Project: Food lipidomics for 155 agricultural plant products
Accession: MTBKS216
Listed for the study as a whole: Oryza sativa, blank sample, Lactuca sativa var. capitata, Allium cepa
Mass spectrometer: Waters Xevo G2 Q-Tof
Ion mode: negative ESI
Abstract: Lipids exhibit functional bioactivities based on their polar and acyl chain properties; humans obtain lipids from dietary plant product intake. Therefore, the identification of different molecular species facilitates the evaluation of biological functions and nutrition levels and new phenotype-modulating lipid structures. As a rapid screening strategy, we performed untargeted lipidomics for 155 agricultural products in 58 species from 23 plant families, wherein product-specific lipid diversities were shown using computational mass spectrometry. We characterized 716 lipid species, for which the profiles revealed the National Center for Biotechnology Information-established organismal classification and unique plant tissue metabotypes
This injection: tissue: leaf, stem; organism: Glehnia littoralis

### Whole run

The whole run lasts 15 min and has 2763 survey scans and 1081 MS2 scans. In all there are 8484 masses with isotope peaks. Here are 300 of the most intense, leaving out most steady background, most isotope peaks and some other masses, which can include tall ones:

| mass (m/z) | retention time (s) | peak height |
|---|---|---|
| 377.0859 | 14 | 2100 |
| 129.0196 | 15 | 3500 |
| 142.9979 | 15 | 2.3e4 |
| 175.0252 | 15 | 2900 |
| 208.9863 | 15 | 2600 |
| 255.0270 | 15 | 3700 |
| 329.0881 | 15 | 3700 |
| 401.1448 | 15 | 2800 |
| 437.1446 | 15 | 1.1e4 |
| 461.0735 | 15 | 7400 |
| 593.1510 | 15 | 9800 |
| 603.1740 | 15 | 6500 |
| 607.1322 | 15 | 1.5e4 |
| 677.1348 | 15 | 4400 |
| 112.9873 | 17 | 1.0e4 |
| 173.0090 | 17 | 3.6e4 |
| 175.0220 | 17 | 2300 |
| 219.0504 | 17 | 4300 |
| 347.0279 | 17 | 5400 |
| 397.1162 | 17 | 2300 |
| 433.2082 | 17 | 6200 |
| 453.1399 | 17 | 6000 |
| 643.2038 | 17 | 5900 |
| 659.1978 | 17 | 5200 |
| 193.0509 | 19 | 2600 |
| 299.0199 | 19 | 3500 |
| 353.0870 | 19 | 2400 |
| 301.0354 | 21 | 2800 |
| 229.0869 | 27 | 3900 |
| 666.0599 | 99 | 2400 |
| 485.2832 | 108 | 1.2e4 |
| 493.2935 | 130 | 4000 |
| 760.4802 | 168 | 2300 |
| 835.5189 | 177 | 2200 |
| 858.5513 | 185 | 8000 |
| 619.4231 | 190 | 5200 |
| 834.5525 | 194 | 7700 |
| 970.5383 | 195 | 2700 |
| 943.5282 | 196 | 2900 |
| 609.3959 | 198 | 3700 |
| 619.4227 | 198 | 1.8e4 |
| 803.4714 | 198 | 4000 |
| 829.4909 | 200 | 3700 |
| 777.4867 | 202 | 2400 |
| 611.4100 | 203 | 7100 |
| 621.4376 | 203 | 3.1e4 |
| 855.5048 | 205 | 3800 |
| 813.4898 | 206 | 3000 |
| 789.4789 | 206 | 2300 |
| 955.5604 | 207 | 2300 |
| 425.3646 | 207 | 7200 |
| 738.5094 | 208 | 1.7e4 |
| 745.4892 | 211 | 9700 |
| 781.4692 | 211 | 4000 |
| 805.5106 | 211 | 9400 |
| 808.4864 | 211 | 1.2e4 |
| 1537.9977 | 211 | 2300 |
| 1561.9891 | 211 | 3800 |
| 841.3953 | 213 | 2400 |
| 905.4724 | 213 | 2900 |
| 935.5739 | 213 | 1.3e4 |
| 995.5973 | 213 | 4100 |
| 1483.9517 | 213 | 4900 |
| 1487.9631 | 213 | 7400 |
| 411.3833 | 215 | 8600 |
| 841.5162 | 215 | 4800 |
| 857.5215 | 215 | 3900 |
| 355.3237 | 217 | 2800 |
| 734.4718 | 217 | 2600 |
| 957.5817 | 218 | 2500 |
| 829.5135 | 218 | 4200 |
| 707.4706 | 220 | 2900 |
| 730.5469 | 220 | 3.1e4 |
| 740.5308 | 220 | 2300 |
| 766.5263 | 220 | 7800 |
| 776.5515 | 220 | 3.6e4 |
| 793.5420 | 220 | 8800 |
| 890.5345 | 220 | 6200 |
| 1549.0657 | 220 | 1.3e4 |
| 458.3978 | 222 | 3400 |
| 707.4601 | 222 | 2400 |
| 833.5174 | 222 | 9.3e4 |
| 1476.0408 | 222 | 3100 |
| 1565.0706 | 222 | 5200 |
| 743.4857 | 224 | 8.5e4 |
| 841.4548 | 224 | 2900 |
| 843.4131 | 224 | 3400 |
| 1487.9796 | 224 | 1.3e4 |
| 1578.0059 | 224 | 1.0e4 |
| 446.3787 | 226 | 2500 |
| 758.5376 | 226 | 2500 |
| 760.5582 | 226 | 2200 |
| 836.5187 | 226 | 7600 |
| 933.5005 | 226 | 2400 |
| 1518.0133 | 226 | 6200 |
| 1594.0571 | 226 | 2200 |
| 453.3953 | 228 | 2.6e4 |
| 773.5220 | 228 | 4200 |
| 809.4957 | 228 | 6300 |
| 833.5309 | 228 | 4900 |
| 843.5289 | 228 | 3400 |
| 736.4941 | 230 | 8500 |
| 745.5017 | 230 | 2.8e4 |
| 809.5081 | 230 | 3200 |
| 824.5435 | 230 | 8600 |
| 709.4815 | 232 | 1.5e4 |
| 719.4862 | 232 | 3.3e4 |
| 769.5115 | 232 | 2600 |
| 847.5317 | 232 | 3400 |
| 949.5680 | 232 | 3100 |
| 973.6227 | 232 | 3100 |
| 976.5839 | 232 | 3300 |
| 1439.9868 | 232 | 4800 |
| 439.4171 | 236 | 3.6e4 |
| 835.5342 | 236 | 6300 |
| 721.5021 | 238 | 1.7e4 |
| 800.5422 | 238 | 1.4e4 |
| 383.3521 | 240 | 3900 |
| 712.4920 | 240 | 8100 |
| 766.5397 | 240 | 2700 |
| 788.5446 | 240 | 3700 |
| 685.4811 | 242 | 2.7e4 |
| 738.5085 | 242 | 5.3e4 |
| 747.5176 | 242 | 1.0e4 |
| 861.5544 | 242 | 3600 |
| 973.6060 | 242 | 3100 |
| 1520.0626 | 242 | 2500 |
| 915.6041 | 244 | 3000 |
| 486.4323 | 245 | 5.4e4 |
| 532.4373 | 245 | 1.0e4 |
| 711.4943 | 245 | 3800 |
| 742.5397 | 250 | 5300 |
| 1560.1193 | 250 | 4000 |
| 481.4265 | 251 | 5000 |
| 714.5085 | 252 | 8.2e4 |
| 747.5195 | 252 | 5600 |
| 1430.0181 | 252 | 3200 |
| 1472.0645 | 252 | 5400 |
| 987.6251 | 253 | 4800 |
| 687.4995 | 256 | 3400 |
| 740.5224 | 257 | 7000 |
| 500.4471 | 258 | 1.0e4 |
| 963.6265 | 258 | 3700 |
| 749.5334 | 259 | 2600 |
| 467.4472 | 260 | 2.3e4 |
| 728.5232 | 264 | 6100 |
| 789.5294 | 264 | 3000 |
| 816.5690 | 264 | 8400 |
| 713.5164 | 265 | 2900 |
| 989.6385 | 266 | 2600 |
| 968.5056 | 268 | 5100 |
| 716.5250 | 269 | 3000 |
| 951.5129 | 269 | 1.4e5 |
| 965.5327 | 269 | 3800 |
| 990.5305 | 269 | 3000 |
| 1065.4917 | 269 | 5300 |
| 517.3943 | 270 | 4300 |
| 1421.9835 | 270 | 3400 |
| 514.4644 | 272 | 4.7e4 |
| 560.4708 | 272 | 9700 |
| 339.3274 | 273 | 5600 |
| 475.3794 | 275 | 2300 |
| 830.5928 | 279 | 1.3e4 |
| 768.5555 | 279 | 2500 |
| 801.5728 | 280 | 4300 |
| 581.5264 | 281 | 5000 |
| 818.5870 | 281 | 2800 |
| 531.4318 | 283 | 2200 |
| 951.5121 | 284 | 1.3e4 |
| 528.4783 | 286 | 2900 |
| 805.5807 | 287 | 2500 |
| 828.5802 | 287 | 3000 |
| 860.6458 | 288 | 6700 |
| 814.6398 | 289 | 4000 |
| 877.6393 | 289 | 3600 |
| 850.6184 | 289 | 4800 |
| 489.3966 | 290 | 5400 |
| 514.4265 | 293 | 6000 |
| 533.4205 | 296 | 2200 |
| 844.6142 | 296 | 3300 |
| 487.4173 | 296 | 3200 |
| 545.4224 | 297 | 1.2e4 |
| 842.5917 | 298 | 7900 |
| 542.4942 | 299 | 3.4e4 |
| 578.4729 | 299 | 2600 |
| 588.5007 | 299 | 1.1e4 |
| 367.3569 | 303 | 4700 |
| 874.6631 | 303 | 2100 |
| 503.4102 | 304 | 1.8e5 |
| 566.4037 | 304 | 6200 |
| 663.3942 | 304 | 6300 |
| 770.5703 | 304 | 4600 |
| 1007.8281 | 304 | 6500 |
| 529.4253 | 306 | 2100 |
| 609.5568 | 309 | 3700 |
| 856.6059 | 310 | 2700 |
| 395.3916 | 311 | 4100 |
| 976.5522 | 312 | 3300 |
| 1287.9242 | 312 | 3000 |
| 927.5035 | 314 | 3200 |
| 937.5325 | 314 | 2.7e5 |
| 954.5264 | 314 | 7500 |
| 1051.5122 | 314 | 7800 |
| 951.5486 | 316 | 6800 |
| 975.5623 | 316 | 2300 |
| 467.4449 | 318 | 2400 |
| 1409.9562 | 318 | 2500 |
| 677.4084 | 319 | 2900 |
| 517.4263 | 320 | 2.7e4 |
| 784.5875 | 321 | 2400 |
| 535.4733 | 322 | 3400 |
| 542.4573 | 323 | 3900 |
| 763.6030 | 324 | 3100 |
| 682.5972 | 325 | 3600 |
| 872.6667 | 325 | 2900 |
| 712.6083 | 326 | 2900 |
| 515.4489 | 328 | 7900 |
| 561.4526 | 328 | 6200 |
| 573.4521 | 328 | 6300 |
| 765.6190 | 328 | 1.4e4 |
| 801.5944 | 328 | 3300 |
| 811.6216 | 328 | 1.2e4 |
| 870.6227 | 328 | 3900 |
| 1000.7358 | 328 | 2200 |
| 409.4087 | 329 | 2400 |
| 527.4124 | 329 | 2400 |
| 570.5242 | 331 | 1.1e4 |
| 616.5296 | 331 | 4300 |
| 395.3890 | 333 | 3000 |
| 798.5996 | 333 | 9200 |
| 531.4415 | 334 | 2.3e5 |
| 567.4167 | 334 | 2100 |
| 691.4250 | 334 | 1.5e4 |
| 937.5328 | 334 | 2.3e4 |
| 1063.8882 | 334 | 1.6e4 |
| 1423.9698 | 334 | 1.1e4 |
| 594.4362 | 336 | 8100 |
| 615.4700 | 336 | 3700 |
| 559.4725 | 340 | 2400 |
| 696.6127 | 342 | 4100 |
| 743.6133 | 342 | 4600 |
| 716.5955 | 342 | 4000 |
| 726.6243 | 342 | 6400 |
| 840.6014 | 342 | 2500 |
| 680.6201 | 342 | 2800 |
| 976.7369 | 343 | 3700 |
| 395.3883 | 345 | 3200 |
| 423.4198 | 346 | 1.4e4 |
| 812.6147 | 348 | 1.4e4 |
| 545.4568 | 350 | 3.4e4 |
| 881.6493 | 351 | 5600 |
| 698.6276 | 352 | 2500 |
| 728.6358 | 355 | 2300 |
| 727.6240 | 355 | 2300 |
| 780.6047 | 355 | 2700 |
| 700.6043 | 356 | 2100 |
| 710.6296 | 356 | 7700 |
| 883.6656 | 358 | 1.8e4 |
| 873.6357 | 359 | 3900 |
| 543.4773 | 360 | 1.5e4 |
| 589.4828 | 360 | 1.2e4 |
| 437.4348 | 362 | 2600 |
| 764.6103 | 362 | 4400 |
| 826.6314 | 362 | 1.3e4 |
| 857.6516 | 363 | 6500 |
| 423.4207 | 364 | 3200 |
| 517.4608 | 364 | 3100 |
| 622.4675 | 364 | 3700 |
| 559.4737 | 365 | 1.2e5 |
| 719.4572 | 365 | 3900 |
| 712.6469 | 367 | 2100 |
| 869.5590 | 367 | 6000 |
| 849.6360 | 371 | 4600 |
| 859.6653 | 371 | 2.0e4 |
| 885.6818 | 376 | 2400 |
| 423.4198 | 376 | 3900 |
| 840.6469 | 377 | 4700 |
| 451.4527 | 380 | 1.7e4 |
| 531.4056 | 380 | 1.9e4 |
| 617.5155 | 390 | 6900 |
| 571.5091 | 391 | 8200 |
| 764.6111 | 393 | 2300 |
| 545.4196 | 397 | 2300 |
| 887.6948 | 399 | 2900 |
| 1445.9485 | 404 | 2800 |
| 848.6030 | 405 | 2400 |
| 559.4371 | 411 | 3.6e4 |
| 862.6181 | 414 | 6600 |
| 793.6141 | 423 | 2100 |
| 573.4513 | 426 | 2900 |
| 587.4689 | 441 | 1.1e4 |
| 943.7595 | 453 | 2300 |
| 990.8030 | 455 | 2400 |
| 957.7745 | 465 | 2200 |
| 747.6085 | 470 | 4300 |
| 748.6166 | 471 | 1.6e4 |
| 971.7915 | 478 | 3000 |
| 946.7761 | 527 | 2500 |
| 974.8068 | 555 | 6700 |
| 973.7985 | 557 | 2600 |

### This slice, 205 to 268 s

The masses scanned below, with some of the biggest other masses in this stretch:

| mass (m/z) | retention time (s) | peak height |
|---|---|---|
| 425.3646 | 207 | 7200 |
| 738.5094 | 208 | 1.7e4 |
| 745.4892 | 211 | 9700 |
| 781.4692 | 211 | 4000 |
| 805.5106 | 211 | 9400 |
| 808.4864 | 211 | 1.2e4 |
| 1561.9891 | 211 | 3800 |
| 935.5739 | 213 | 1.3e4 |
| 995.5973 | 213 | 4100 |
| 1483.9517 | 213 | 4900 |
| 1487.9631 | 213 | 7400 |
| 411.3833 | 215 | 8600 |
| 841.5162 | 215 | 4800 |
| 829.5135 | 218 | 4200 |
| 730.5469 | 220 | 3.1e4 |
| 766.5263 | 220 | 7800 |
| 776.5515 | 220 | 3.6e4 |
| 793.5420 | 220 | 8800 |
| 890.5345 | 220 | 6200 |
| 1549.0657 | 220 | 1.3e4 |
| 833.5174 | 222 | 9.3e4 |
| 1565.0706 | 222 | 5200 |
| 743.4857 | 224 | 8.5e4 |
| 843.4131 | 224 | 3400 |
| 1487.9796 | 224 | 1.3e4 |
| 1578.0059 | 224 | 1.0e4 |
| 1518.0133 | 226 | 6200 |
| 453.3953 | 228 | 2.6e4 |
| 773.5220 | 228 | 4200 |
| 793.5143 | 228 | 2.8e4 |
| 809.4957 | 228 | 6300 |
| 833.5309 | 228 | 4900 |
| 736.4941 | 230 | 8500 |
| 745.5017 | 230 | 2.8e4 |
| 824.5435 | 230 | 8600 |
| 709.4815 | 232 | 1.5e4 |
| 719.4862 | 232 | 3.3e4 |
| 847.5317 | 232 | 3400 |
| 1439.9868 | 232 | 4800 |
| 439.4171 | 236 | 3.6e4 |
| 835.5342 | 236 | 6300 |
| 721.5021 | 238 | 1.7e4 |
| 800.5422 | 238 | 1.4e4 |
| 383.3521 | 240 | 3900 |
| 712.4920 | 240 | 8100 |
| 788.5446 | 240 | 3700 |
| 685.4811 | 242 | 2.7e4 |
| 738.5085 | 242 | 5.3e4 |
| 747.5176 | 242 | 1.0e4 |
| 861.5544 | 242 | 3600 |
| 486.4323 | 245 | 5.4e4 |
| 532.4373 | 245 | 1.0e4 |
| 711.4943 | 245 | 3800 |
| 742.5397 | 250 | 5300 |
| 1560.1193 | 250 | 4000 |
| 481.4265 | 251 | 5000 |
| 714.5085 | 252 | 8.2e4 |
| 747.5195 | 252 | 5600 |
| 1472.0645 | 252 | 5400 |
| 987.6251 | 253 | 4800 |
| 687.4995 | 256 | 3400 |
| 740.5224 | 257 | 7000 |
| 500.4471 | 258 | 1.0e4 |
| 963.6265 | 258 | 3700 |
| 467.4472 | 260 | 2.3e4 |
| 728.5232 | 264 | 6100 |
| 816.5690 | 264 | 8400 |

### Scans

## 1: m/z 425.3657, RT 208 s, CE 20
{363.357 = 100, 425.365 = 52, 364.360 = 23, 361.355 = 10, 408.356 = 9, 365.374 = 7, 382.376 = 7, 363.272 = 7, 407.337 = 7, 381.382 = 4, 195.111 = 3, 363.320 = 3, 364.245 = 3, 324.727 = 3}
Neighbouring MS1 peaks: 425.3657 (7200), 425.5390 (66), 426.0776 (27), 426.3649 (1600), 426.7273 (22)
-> Composition C26H49O4-; not identified further. A better scan would help confirm this. Some main peaks are unassigned, so the spectrum may be mixed.

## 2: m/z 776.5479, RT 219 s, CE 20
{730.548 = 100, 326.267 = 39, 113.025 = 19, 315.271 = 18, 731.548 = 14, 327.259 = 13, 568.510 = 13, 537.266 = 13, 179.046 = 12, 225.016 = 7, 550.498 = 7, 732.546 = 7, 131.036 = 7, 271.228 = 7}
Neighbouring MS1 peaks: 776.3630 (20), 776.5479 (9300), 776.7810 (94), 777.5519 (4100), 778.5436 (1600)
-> Best ion formula, uncertain: C41H78NO12-.
Annotated peaks: 113.025: C5H5O3-; 131.036: C5H7O4-; 271.228: C16H31O3-; 315.271: C22H35O-; 326.267: C19H36NO3-; 550.498: C38H64NO-; 568.510: C38H66NO2-; 730.548: C40H76NO10- loss of CH2O2

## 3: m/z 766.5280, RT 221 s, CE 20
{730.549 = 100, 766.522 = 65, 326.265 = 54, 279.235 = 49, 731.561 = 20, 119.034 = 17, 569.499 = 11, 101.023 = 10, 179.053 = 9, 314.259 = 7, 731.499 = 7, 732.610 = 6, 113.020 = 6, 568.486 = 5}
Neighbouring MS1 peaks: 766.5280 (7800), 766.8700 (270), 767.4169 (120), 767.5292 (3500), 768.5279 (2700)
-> Appears at about the same time as scan 2, and together they fit one molecule, C40H77NO10, as [M+HCOO]- there and [M+Cl]- here. Probably HexCer 34:1;O4, C40H77NO10, as [M+Cl]-. Another ion of the same compound would help confirm this.
Annotated peaks: 101.023: C4H5O3-; 119.034: C4H7O4-; 314.259: C19H37ClN-; 568.486: C35H67ClNO2-; 730.549: C40H76NO10- loss of HCl; 766.522: C40H77ClNO10- precursor

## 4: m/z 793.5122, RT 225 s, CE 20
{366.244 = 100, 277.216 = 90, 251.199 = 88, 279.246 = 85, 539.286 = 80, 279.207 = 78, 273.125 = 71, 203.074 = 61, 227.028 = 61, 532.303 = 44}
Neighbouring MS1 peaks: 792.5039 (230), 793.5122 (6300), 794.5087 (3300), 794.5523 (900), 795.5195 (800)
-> Composition C41H77O12S-; not identified further. A better scan would help confirm this.

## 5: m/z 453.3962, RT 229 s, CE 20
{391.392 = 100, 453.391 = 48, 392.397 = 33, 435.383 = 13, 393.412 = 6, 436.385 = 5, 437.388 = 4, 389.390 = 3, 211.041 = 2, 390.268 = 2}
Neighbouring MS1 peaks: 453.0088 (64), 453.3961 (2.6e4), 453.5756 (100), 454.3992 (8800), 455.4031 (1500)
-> C28H53O4-; most likely C28H54O4 as [M-H]-. No structure assigned. Likely class: Fatty Acyls.
Annotated peaks: 391.392: C27H51O- loss of CH2O3; 435.383: C28H51O3- loss of H2O; 453.391: C28H53O4- precursor
Candidates for C28H54O4 [M-H]-, with the chance of each: Octacosanedioic acid, O=C(O)CCCCCCCCCCCCCCCCCCCCCCCCCCC(=O)O, p=0.07; none of these, p=0.93

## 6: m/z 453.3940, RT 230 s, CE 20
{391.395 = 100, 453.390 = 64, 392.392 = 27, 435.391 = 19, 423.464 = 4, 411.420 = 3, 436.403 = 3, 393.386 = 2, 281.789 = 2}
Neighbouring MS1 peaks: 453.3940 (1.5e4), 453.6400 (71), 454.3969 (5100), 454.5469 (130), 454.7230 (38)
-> Formula candidates: C28H53O4-, score 0.46.

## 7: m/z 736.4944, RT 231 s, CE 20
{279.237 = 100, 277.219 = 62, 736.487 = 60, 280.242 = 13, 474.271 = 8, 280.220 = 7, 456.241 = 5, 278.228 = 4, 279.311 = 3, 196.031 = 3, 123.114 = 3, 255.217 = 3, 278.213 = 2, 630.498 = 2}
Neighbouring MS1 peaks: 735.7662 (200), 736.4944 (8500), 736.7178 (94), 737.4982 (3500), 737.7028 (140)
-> Composition C41H71NO8P-; not identified further.

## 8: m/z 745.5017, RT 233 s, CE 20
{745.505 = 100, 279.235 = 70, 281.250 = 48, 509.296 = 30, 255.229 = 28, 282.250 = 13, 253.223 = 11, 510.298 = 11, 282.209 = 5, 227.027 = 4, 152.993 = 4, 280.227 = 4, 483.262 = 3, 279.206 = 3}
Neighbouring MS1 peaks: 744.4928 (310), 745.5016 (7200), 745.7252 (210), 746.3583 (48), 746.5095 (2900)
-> Composition C40H74O10P-; not identified further. A better scan would help confirm this.

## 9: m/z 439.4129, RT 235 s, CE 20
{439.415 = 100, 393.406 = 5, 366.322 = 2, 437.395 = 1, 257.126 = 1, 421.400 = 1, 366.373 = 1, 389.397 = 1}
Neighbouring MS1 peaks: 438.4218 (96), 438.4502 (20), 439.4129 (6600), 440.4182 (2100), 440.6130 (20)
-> Best ion formula, uncertain: C28H55O3-. A better scan would help confirm this.

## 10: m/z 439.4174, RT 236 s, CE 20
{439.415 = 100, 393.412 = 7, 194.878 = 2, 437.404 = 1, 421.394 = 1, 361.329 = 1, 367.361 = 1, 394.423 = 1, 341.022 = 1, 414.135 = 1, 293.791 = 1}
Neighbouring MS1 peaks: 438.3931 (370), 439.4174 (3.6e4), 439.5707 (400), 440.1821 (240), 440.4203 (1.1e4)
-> Best ion formula, uncertain: C28H55O3-.
Annotated peaks: 393.412: C27H53O- loss of CH2O2; 439.415: C28H55O3- precursor

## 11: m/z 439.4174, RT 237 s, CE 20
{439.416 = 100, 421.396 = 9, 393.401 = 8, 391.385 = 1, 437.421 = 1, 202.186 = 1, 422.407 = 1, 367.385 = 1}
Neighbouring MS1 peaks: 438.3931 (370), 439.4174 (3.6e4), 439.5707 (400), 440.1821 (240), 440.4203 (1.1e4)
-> Best ion formula, uncertain: C28H55O3-. A better scan would help confirm this.

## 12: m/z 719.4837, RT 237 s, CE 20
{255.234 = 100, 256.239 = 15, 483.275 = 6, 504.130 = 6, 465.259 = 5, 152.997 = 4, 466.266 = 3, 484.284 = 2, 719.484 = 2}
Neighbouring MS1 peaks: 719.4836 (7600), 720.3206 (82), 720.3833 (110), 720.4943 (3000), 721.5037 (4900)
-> Best ion formula, uncertain: C38H72O10P-.
Annotated peaks: 255.234: C16H31O2-; 465.259: C22H42O8P-; 483.275: C22H44O9P-; 719.484: C38H72O10P- precursor

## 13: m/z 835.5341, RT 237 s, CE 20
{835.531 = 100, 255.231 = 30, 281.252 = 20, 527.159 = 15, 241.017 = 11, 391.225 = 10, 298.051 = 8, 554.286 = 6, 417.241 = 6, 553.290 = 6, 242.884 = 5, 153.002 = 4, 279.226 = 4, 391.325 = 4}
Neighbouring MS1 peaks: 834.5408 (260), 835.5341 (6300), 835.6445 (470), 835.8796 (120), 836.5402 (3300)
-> Lipid PI 34:1 (C43H81O13P, [M-H]-); chains and positions are not fixed.

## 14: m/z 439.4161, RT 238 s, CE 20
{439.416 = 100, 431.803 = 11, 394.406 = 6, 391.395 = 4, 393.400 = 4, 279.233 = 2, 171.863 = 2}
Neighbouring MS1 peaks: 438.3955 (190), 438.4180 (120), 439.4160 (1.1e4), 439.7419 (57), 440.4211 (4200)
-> Composition C28H55O3-; not identified further. A better scan would help confirm this.

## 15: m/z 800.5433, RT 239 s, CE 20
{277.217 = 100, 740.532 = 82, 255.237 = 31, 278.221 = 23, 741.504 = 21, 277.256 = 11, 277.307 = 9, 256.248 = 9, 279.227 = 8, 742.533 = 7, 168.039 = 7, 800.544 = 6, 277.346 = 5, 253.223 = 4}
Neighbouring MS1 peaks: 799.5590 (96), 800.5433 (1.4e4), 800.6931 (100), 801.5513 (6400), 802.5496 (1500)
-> C43H79NO10P-; most likely C42H78NO8P as [M+HCOO]-. No structure assigned.

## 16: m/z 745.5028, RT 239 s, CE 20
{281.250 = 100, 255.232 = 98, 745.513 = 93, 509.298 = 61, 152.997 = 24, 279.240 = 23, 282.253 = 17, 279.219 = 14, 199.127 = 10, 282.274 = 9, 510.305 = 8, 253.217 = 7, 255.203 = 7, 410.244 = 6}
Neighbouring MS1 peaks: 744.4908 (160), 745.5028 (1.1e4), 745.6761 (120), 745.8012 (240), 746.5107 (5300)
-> C40H74O10P-; most likely C40H75O10P as [M-H]-. No structure assigned. Likely class: Glycerophospholipids.
Annotated peaks: 253.217: C16H29O2-; 255.232: C16H31O2-; 279.219: C14H31O5-; 281.250: C18H33O2-

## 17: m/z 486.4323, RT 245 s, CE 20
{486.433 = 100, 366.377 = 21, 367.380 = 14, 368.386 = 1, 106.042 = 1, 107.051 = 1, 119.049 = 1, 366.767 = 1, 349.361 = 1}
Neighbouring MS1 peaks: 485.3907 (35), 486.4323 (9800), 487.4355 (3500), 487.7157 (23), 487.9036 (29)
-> Composition C32H56NO2-; not identified further.

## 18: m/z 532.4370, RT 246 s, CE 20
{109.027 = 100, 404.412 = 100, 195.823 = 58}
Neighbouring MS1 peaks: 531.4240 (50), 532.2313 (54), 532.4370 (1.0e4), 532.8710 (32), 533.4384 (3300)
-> Composition C33H58NO4-; not identified further. Another ion of the same compound would help confirm this. Some main peaks are unassigned, so the spectrum may be mixed.

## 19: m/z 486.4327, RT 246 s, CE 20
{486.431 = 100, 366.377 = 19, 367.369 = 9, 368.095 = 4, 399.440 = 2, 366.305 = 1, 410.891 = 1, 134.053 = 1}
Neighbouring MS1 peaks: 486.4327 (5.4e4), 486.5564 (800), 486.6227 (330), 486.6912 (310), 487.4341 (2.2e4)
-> Composition C32H56NO2-; not identified further. A better scan would help confirm this.

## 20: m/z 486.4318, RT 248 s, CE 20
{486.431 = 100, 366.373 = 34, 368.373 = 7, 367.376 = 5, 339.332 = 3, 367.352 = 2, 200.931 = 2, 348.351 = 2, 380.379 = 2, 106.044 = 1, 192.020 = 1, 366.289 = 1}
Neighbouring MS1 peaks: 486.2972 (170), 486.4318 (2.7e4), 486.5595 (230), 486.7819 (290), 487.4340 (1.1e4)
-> Formula candidates: C32H56NO2-, score 0.46.

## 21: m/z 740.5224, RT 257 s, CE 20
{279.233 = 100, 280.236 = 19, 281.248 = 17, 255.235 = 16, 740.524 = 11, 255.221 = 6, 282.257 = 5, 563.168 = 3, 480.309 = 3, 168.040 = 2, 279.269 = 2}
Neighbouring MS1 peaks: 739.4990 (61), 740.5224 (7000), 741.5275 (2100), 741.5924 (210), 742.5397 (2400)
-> C41H75NO8P-; most likely C41H76NO8P as [M-H]-. No structure assigned. Likely class: Glycerophospholipids.
Annotated peaks: 279.233: C18H31O2-; 281.248: C18H33O2-; 740.524: C41H75NO8P- precursor

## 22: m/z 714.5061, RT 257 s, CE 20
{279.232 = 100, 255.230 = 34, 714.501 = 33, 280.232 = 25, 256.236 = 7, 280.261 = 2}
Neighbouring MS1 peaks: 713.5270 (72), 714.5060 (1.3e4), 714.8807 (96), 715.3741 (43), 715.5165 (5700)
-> Lipid: PE 16:0_18:2 (C39H74NO8P, [M-H]-). Chain lengths come from the fragments; sn-positions and double-bond positions are open.
Annotated peaks: 255.230: C16H31O2-; 279.232: C18H31O2-; 714.501: C39H73NO8P- precursor

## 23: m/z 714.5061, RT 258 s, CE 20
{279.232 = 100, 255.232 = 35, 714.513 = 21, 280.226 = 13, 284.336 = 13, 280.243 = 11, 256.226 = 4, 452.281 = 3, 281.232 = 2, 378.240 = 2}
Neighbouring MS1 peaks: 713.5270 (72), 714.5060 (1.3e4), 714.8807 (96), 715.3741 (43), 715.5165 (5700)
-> C39H73NO8P-; most likely C39H74NO8P as [M-H]-. No structure assigned. Likely class: Glycerophospholipids.
Annotated peaks: 255.232: C16H31O2-; 279.232: C18H31O2-; 280.226: C17H30NO2-; 714.513: C39H73NO8P- precursor

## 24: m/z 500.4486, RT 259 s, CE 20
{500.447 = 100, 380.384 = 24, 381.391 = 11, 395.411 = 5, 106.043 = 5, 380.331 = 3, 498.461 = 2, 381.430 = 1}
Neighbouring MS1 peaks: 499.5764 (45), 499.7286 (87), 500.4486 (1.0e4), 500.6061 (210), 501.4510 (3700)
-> Best ion formula, uncertain: C33H58NO2-. A better scan would help confirm this.

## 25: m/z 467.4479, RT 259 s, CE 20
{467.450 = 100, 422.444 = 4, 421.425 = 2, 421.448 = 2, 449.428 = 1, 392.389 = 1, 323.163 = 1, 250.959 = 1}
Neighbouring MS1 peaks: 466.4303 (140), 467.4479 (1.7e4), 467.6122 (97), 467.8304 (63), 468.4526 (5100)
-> Best ion formula, uncertain: C30H59O3-.

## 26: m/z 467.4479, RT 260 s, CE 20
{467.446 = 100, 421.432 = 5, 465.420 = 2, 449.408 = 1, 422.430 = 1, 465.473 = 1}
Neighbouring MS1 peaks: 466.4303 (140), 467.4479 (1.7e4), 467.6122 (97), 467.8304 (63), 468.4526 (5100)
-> Best ion formula, uncertain: C30H59O3-. A better scan would help confirm this.

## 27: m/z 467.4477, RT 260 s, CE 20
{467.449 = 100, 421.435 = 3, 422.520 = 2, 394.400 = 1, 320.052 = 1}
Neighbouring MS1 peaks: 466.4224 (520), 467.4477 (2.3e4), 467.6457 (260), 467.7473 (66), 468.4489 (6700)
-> Best ion formula, uncertain: C30H59O3-. A better scan would help confirm this.

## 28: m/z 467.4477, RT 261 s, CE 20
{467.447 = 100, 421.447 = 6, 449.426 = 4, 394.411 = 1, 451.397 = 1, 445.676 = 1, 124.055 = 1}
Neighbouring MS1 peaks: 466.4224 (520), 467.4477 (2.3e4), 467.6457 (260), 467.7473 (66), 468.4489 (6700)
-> Best ion formula, uncertain: C30H59O3-. A better scan would help confirm this.

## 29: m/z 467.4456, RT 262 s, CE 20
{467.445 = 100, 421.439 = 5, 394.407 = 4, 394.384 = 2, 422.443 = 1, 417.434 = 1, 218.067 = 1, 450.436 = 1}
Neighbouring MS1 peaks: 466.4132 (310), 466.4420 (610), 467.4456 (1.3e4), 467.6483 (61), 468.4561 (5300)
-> Best ion formula, uncertain: C30H59O3-.

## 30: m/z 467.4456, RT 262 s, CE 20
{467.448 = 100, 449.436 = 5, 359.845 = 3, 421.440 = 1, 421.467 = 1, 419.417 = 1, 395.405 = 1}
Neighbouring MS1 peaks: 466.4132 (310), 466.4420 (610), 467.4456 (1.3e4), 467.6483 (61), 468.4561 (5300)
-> Composition C30H59O3-; not identified further. Likely class: Fatty Acyls.
Annotated peaks: 421.440: C29H57O- loss of CH2O2; 449.436: C30H57O2- loss of H2O; 467.448: C30H59O3- precursor

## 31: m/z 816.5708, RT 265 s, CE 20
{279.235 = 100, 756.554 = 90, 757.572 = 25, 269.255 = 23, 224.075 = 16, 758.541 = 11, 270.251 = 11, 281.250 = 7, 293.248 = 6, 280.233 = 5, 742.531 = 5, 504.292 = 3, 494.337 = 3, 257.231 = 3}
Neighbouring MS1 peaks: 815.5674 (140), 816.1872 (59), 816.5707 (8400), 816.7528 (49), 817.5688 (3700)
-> C44H83NO10P-; most likely C43H82NO8P as [M+HCOO]-. No structure assigned. Likely class: Glycerophospholipids. A better scan would help confirm this.
Annotated peaks: 279.235: C18H31O2-; 281.250: C18H33O2-; 293.248: C19H33O2-; 756.554: C42H79NO8P- loss of C2H4O2; 757.572: C43H82O8P- loss of CHNO2

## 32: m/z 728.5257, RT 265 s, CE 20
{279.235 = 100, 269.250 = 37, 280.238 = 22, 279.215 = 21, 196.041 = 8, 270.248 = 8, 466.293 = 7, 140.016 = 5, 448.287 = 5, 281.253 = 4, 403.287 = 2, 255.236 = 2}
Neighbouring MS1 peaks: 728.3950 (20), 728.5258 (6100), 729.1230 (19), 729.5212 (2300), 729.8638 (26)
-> C40H75NO8P-; most likely C40H76NO8P as [M-H]-. No structure assigned. Likely class: Glycerophospholipids.
Annotated peaks: 269.250: C17H33O2-; 279.215: C14H31O5-; 279.235: C18H31O2-; 466.293: C22H45NO7P-

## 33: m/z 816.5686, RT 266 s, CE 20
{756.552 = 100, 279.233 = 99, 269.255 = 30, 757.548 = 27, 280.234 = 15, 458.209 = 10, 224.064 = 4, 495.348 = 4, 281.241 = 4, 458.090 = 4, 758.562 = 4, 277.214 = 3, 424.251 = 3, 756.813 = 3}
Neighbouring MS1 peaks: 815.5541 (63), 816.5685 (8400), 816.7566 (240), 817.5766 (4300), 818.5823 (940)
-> C44H83NO10P-; most likely C43H82NO8P as [M+HCOO]-. No structure assigned.
Annotated peaks: 279.233: C18H31O2-; 756.552: C42H79NO8P- loss of C2H4O2

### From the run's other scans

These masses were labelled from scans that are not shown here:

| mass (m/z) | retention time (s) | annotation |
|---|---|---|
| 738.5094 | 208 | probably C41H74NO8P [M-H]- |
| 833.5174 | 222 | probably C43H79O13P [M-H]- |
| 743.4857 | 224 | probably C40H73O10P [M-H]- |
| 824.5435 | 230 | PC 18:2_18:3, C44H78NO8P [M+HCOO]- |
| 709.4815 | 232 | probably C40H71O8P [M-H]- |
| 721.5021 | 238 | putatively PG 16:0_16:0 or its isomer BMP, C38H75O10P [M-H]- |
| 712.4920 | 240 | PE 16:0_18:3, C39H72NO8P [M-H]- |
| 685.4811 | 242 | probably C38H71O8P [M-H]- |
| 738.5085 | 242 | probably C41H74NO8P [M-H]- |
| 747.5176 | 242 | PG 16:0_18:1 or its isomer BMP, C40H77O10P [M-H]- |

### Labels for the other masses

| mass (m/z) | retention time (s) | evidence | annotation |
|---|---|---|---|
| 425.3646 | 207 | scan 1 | probably C26H49O4- (the spectrum may be mixed) |
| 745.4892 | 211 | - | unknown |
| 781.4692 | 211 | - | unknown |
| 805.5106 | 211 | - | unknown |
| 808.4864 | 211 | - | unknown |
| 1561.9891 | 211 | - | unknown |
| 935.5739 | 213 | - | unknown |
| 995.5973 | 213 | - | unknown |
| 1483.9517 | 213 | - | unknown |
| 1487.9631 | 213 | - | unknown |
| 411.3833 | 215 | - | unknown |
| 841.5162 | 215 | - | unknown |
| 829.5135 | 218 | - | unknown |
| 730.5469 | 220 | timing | probably [M-H]- of the molecule that gives 766.5263 (likely HexCer 34:1;O4) |
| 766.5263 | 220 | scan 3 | likely HexCer 34:1;O4, C40H77NO10 [M+Cl]- |
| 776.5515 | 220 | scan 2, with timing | probably [M+HCOO]- of the molecule that gives 766.5263 (likely HexCer 34:1;O4) |
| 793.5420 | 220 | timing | probably [M+NO3]- of the molecule that gives 766.5263 (likely HexCer 34:1;O4) |
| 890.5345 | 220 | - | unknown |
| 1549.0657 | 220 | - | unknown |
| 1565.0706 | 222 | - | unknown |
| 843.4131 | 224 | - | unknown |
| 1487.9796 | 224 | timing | probably [2M-H]- of the molecule that gives 743.4857 (C40H73O10P) |
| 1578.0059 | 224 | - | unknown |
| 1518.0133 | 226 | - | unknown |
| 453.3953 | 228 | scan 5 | probably C28H54O4 [M-H]- |
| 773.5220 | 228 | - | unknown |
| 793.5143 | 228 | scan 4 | probably C41H77O12S- |
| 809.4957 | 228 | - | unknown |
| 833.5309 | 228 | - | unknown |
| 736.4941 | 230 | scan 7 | probably C41H71NO8P- |
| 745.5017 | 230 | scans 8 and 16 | probably C40H75O10P [M-H]- |
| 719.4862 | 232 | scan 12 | tentatively C38H72O10P- |
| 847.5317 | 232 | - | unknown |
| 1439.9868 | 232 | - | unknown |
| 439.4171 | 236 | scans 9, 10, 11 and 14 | tentatively C28H55O3- |
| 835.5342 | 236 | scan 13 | likely PI 34:1, C43H81O13P [M-H]- |
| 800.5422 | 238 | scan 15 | probably C42H78NO8P [M+HCOO]- |
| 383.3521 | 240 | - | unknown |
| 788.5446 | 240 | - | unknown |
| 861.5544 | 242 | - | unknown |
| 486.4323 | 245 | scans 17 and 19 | probably C32H56NO2- |
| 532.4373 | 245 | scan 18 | probably C33H58NO4- (the spectrum may be mixed) |
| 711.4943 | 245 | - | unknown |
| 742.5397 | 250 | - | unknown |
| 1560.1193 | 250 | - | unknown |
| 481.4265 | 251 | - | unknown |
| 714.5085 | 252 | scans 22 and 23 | PE 16:0_18:2, C39H74NO8P [M-H]- |
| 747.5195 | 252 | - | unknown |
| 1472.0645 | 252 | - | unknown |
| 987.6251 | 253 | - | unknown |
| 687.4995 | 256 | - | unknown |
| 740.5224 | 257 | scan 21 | probably C41H76NO8P [M-H]- |
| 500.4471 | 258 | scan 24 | tentatively C33H58NO2- |
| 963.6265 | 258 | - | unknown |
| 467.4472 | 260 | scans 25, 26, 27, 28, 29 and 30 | tentatively C30H59O3- |
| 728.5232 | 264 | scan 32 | probably C40H76NO8P [M-H]- |
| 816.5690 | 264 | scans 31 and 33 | probably C43H82NO8P [M+HCOO]- |

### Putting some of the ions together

- At 220 s, 4 masses probably come from one molecule, likely HexCer 34:1;O4 (C40H77NO10): 766.5263 [M+Cl]-, 730.5469 [M-H]-, 776.5515 [M+HCOO]- and 793.5420 [M+NO3]-.
- At 224 s, 2 masses probably come from one molecule, C40H73O10P: 743.4857 [M-H]- and 1487.9796 [2M-H]-.